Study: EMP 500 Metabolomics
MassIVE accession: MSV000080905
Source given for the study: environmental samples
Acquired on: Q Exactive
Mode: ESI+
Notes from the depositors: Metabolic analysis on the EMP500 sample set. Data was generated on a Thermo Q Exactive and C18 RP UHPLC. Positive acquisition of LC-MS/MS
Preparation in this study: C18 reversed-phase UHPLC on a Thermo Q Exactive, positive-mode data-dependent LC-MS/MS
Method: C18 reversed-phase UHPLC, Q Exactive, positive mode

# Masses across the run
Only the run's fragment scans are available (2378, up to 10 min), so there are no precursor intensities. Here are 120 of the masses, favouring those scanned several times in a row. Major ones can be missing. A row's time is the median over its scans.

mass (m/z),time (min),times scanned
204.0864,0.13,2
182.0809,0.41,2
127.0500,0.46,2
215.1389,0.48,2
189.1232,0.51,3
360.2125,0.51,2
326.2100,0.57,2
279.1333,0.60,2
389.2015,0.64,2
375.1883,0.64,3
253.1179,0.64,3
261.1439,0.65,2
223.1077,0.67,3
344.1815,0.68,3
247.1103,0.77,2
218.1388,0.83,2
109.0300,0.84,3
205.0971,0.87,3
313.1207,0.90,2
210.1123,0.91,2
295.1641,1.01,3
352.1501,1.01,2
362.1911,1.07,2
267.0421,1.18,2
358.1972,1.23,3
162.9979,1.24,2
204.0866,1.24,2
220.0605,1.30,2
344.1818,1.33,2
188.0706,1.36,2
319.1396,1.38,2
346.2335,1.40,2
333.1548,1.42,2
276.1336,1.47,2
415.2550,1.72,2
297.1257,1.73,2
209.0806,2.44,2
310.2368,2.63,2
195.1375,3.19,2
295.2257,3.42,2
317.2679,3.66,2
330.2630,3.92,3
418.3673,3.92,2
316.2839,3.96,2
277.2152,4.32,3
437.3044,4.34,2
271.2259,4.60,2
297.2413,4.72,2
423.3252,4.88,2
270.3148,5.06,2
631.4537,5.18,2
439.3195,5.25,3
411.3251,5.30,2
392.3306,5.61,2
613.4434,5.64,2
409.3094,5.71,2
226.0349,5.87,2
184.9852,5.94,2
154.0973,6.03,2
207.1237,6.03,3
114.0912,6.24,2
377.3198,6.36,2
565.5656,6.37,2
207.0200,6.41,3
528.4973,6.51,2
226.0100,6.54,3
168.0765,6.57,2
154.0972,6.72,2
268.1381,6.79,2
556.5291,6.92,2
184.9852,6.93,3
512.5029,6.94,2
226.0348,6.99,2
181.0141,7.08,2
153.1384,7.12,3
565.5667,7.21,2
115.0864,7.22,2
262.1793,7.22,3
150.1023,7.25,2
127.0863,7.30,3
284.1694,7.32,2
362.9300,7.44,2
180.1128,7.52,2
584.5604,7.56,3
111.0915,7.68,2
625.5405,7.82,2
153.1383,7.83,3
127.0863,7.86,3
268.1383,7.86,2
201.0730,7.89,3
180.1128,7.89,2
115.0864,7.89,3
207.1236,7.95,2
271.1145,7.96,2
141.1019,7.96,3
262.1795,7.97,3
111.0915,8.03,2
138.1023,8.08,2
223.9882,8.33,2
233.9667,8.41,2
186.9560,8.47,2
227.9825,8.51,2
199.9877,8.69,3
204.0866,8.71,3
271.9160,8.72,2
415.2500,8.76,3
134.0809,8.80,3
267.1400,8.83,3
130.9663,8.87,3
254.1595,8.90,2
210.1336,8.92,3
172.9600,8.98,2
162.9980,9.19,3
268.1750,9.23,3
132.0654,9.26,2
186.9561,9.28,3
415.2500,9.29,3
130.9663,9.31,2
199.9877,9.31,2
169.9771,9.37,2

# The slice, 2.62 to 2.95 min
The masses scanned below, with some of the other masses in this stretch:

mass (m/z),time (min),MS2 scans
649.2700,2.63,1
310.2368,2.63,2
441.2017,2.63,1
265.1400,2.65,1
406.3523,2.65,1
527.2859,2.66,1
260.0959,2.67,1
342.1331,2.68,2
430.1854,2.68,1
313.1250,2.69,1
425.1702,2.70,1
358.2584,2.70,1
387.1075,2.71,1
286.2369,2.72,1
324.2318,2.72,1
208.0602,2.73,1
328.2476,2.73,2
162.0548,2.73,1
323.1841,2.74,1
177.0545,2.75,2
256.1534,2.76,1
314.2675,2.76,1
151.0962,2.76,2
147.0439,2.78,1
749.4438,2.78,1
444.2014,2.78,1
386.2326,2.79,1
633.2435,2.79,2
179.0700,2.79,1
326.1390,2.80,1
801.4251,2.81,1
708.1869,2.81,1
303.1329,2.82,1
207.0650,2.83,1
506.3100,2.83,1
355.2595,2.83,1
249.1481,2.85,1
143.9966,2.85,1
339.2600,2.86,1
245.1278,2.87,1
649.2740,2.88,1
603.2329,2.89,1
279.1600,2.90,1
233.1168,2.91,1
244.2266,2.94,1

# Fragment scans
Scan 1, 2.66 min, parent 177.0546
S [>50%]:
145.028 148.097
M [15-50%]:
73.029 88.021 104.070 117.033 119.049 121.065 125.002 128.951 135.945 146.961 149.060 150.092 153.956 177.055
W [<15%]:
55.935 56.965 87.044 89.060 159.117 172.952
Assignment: Ion C10H9O3+, likely [M+H]+ of C10H8O3; structure open.

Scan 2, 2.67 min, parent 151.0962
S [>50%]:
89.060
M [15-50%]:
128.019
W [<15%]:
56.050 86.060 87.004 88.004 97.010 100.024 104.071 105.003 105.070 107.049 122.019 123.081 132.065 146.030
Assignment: Ion C6H15O4+, likely [M+H]+ of C6H14O4; structure open. Confidence 0.93.
Chance of each structure for C6H14O4 [M+H]+: Triethylene glycol, OCCOCCOCCO (0.54); something else (0.46)
Peak formulas, by exact mass: 89.060 = C4H9O2+

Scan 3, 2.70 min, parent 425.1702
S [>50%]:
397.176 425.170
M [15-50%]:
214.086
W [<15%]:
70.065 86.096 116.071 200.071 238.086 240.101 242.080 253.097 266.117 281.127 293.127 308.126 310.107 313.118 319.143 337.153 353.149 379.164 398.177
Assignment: Ion C23H25N2O6+, likely [M+H]+ of C23H24N2O6; structure open. Confidence 0.82.
Chance of each structure for C23H24N2O6 [M+H]+: COC(=O)N1c2c(OC)cccc2C23C4C(=O)N5CCCC6(CCC12C(O)(C6)C4=O)C53 (in silico) (0.14); something else (0.86)
Peak formulas, by exact mass: 425.170 = C23H25N2O6+ (precursor); 397.176 = C22H25N2O5+; 379.164 = C22H23N2O4+; 353.149 = C20H21N2O4+; 337.153 = C20H21N2O3+; 319.143 = C20H19N2O2+; 313.118 = C17H17N2O4+; 310.107 = C18H16NO4+; 308.126 = C19H18NO3+; 293.127 = C18H17N2O2+; 281.127 = C17H17N2O2+; 266.117 = C17H16NO2+; 253.097 = C15H13N2O2+; 242.080 = C14H12NO3+; 240.101 = C15H14NO2+; 238.086 = C15H12NO2+; 214.086 = C13H12NO2+; 200.071 = C12H10NO2+; 116.071 = C5H10NO2+; 86.096 = C5H12N+; 70.065 = C4H8N+

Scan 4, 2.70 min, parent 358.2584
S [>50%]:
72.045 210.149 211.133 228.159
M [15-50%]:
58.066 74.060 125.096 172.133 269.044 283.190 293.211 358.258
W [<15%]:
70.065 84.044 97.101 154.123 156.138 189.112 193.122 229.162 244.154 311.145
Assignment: Best ion formula, uncertain: C19H36NO5+. Confidence 0.84.
Peak formulas, by exact mass: 358.258 = C19H36NO5+ (precursor); 293.211 = C18H29O3+; 283.190 = C16H27O4+; 244.154 = C12H22NO4+; 228.159 = C12H22NO3+; 211.133 = C12H19O3+; 210.149 = C12H20NO2+; 193.122 = C12H17O2+; 189.112 = C9H17O4+; 172.133 = C9H18NO2+; 156.138 = C9H18NO+; 154.123 = C9H16NO+; 125.096 = C8H13O+; 97.101 = C7H13+; 84.044 = C4H6NO+; 74.060 = C3H8NO+; 72.045 = C3H6NO+; 70.065 = C4H8N+; 58.066 = C3H8N+

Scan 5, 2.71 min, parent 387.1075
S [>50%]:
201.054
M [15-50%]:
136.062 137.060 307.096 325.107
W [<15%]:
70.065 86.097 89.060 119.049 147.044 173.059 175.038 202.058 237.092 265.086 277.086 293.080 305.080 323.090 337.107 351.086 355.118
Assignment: Likely DCA-CC, COc1cc(C2Oc3c(OC)cc(C=CC(=O)O)cc3C2C(=O)O)ccc1O or a close isomer (C20H18O8, [M+H]+). Confidence 0.74.
Chance of each structure for C20H18O8 [M+H]+: DCA-CC, COc1cc(C2Oc3c(OC)cc(C=CC(=O)O)cc3C2C(=O)O)ccc1O (0.45); COc1cc(C2c3cc(O)c(OC)cc3C=C(C(=O)O)C2C(=O)O)ccc1O (0.05); something else (0.50)
Peak formulas, by exact mass: 351.086 = C20H15O6+; 325.107 = C19H17O5+; 323.090 = C19H15O5+; 307.096 = C19H15O4+; 305.080 = C19H13O4+; 293.080 = C18H13O4+; 277.086 = C18H13O3+; 265.086 = C17H13O3+; 237.092 = C16H13O2+; 201.054 = C12H9O3+; 175.038 = C10H7O3+; 173.059 = C11H9O2+; 147.044 = C9H7O2+; 137.060 = C8H9O2+; 119.049 = C8H7O+; 89.060 = C4H9O2+

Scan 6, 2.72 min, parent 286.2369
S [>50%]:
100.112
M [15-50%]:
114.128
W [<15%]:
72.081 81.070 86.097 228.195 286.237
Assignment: The ion is C16H32NO3+. Confidence 0.98.
Peak formulas, by exact mass: 286.237 = C16H32NO3+ (precursor); 228.195 = C13H26NO2+; 114.128 = C7H16N+; 100.112 = C6H14N+; 86.097 = C5H12N+; 81.070 = C6H9+; 72.081 = C4H10N+

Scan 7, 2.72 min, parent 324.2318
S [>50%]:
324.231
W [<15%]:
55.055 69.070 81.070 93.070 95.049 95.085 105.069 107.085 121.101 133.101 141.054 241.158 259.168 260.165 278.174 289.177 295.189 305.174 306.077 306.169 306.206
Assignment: Small ions: 133.101 C10H13+, 121.101 C9H13+, 107.085 C8H11+, 105.069 C8H9+, 95.085 C7H11+, 93.070 C7H9+, 81.070 C6H9+, 69.070 C5H9+, 55.055 C4H7+.

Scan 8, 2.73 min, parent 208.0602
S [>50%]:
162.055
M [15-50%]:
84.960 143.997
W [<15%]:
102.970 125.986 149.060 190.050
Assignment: Ion C10H10NO4+, likely [M+H]+ of C10H9NO4; structure open. Confidence 0.94.
Chance of each structure for C10H9NO4 [M+H]+: 2-(6-hydroxy-2-oxo-1,3-dihydroindol-3-yl)acetic acid, O=C(O)CC1C(=O)Nc2cc(O)ccc21 (0.09); 2-(7-hydroxy-2-oxo-1,3-dihydroindol-3-yl)acetic acid, O=C(O)CC1C(=O)Nc2c(O)cccc21 (0.06); 2-(5-hydroxy-2-oxo-1,3-dihydroindol-3-yl)acetic acid, O=C(O)CC1C(=O)Nc2ccc(O)cc21 (in silico) (0.04); 2-(5,6-dihydroxy-1H-indol-3-yl)acetic acid, O=C(O)Cc1c[nH]c2cc(O)c(O)cc12 (0.03); something else (0.78)
Peak formulas, by exact mass: 190.050 = C10H8NO3+; 162.055 = C9H8NO2+; 149.060 = C9H9O2+

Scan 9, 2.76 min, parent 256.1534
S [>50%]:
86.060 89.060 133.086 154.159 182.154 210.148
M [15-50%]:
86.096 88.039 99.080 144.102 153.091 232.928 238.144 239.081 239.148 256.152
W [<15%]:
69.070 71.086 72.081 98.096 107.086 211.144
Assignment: Ion C13H22NO4+, likely [M+H]+ of C13H21NO4; structure open. Confidence 0.92.
Peak formulas, by exact mass: 256.152 = C13H22NO4+ (precursor); 238.144 = C13H20NO3+; 210.148 = C12H20NO2+; 182.154 = C11H20NO+; 154.159 = C10H20N+; 153.091 = C9H13O2+; 144.102 = C7H14NO2+; 133.086 = C6H13O3+; 107.086 = C8H11+; 99.080 = C6H11O+; 98.096 = C6H12N+; 89.060 = C4H9O2+; 88.039 = C3H6NO2+; 86.096 = C5H12N+; 86.060 = C4H8NO+; 72.081 = C4H10N+; 71.086 = C5H11+; 69.070 = C5H9+

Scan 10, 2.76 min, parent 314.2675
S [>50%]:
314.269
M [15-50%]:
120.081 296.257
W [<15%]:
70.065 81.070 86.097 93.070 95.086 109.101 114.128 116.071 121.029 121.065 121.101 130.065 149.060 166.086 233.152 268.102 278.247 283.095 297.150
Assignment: Best ion formula, uncertain: C18H36NO3+. Confidence 0.65.
Chance of each structure for C18H35NO3 [M+H]+: Prosopinine, CCC(=O)CCCCCCCCCC1CCC(O)C(CO)N1 (0.06); CC1NC(CCCCCCCCCCCC(=O)O)CCC1O (0.03); something else (0.91)
Peak formulas, by exact mass: 314.269 = C18H36NO3+ (precursor); 296.257 = C18H34NO2+; 278.247 = C18H32NO+; 121.101 = C9H13+; 121.065 = C8H9O+; 120.081 = C8H10N+; 116.071 = C5H10NO2+; 114.128 = C7H16N+; 109.101 = C8H13+; 95.086 = C7H11+; 93.070 = C7H9+; 86.097 = C5H12N+; 81.070 = C6H9+; 70.065 = C4H8N+

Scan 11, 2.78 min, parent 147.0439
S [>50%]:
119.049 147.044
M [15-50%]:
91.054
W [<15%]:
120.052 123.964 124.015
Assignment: The ion is C9H7O2+. May be an in-source fragment. Confidence 1.00.
Peak formulas, by exact mass: 147.044 = C9H7O2+ (precursor); 119.049 = C8H7O+; 91.054 = C7H7+

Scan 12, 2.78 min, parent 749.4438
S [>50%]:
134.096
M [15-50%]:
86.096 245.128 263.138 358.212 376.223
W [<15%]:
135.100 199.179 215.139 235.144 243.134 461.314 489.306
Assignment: Ion C37H61N6O10+, likely [M+H]+ of C37H60N6O10; structure open. Confidence 0.88.
Peak formulas, by exact mass: 376.223 = C20H30N3O4+; 358.212 = C20H28N3O3+; 263.138 = C14H19N2O3+; 245.128 = C14H17N2O2+; 243.134 = C11H19N2O4+; 235.144 = C13H19N2O2+; 215.139 = C10H19N2O3+; 134.096 = C9H12N+; 86.096 = C5H12N+

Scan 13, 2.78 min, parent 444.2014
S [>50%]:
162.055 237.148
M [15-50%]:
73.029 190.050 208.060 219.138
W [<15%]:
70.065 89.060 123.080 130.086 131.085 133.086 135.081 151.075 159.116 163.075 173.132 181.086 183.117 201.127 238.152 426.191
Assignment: Best ion formula, uncertain: C24H30NO7+. Confidence 0.57.
Chance of each structure for C24H29NO7 [M+H]+: CC1CCCC=CCC=CC(OC(=O)C=CC=CC=CC(=O)NCC(=O)O)C=CC(=O)O1 (in silico) (0.06); Didymellamide A, CC1CCC2C(C=CC(C)C2C(=O)c2c(O)c(C3(O)CCC(=O)C4OC43)cn(O)c2=O)C1 (0.05); something else (0.89)
Peak formulas, by exact mass: 426.191 = C24H28NO6+; 237.148 = C14H21O3+; 219.138 = C14H19O2+; 208.060 = C10H10NO4+; 201.127 = C14H17O+; 190.050 = C10H8NO3+; 183.117 = C14H15+; 181.086 = C10H13O3+; 173.132 = C13H17+; 163.075 = C10H11O2+; 162.055 = C9H8NO2+; 159.116 = C12H15+; 151.075 = C9H11O2+; 135.081 = C9H11O+; 131.085 = C10H11+; 130.086 = C6H12NO2+; 123.080 = C8H11O+; 73.029 = C3H5O2+; 70.065 = C4H8N+

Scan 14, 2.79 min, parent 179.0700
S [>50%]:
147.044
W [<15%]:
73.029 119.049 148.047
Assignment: The ion is C10H11O3+. Confidence 1.00. Class: Cinnamic acids and derivatives.
Peak formulas, by exact mass: 147.044 = C9H7O2+; 119.049 = C8H7O+; 73.029 = C3H5O2+

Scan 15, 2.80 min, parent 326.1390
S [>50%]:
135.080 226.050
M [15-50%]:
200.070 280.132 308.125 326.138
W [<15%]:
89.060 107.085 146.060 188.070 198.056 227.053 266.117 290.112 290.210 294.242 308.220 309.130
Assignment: The ion is C19H20NO4+. Confidence 1.00.
Chance of each structure for C19H19NO4 [M+H]+: CC=C1COC(O)C2(C)c3c([nH]cc(-c4ccccc4)c3=O)OC12 (0.15); something else (0.85)
Peak formulas, by exact mass: 326.138 = C19H20NO4+ (precursor); 280.132 = C18H18NO2+; 266.117 = C17H16NO2+; 226.050 = C13H8NO3+; 200.070 = C12H10NO2+; 198.056 = C12H8NO2+; 188.070 = C11H10NO2+; 146.060 = C9H8NO+; 135.080 = C9H11O+; 107.085 = C8H11+

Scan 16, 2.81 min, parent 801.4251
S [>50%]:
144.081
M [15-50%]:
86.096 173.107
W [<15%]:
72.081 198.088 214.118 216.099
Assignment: Small ions: 173.107 C11H13N2+, 144.081 C10H10N+, 86.096 C5H12N+, 72.081 C4H10N+.

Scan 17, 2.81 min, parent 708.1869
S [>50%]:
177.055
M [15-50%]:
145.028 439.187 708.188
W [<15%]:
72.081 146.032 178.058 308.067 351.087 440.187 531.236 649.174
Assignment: Small ions: 72.081 C4H10N+. Candidate ion formulas, none certain: C30H34N3O17+, score 0.11.

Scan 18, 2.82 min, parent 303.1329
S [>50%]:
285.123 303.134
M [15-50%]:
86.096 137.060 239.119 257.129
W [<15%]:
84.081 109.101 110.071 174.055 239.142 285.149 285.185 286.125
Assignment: Ion C16H19N2O4+, likely [M+H]+ of C16H18N2O4; structure open. Confidence 0.81.
Peak formulas, by exact mass: 303.134 = C16H19N2O4+ (precursor); 285.123 = C16H17N2O3+; 257.129 = C15H17N2O2+; 239.119 = C15H15N2O+; 174.055 = C10H8NO2+; 137.060 = C8H9O2+; 109.101 = C8H13+; 86.096 = C5H12N+; 84.081 = C5H10N+

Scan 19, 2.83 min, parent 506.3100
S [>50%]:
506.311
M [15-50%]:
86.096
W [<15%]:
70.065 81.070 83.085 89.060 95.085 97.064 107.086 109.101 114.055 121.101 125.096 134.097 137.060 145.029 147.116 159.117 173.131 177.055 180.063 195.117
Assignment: Best ion formula, uncertain: C28H44NO7+. Confidence 0.85.
Peak formulas, by exact mass: 506.311 = C28H44NO7+ (precursor); 195.117 = C15H15+; 177.055 = C10H9O3+; 159.117 = C12H15+; 147.116 = C11H15+; 145.029 = C9H5O2+; 137.060 = C8H9O2+; 134.097 = C9H12N+; 125.096 = C8H13O+; 121.101 = C9H13+; 114.055 = C5H8NO2+; 109.101 = C8H13+; 107.086 = C8H11+; 97.064 = C6H9O+; 95.085 = C7H11+; 86.096 = C5H12N+; 83.085 = C6H11+; 81.070 = C6H9+; 70.065 = C4H8N+

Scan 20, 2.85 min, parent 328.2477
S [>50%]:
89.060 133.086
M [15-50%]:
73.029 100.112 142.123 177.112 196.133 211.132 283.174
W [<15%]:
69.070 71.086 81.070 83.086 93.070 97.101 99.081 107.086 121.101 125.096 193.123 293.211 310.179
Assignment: The ion is C18H34NO4+. Confidence 1.00.
Peak formulas, by exact mass: 293.211 = C18H29O3+; 211.132 = C12H19O3+; 196.133 = C11H18NO2+; 125.096 = C8H13O+; 121.101 = C9H13+; 107.086 = C8H11+; 99.081 = C6H11O+; 97.101 = C7H13+; 93.070 = C7H9+; 83.086 = C6H11+; 81.070 = C6H9+; 73.029 = C3H5O2+; 71.086 = C5H11+; 69.070 = C5H9+

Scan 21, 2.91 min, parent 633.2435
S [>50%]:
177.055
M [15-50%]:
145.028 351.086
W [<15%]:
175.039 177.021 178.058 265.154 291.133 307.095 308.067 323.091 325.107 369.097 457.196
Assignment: Best ion formula, uncertain: C34H37N2O10+. Confidence 0.55.
Chance of each structure for C34H36N2O10 [M+H]+: COc1cc(C=CC(=O)N2CC(Cc3cc(OC)c4c(c3)OCO4)N(C(C)=O)CC2Cc2cc(OC)c3c(c2)OCO3)ccc1O (0.32); something else (0.68)
Peak formulas, by exact mass: 457.196 = C24H29N2O7+; 369.097 = C20H17O7+; 351.086 = C20H15O6+; 325.107 = C19H17O5+; 323.091 = C19H15O5+; 308.067 = C18H12O5+•; 307.095 = C19H15O4+; 291.133 = C15H19N2O4+; 265.154 = C14H21N2O3+; 177.055 = C10H9O3+; 175.039 = C10H7O3+; 145.028 = C9H5O2+

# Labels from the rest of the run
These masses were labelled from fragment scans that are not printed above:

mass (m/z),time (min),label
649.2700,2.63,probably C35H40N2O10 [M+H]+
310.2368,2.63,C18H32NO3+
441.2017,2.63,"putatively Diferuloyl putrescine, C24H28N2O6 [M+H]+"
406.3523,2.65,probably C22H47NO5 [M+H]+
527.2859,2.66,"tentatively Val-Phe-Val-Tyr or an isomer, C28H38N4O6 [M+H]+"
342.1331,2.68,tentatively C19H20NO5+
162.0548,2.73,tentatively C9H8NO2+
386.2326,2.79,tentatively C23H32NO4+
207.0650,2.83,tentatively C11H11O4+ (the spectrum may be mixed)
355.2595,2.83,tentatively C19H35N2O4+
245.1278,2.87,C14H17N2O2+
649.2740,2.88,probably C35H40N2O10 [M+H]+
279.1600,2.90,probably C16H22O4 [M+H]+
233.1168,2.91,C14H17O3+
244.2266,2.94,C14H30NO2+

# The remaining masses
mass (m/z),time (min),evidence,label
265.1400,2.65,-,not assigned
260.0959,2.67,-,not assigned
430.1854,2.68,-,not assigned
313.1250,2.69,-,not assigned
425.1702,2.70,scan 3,probably C23H24N2O6 [M+H]+
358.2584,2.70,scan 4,tentatively C19H36NO5+
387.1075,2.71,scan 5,"likely DCA-CC or an isomer, C20H18O8 [M+H]+"
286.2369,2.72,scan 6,C16H32NO3+
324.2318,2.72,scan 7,not assigned
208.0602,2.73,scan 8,probably C10H9NO4 [M+H]+
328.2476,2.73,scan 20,C18H34NO4+
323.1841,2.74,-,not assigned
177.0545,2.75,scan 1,probably C10H8O3 [M+H]+
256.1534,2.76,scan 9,probably C13H21NO4 [M+H]+
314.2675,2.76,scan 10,tentatively C18H36NO3+
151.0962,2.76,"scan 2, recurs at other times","probably C6H14O4 [M+H]+ (perhaps background, or a peak's tail)"
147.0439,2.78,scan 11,C9H7O2+
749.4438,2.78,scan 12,probably C37H60N6O10 [M+H]+
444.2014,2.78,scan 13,tentatively C24H30NO7+
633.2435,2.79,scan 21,tentatively C34H37N2O10+
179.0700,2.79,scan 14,C10H11O3+
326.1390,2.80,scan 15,C19H20NO4+
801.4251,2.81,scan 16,not assigned
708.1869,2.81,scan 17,not assigned
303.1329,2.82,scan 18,probably C16H18N2O4 [M+H]+
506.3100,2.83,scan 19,tentatively C28H44NO7+
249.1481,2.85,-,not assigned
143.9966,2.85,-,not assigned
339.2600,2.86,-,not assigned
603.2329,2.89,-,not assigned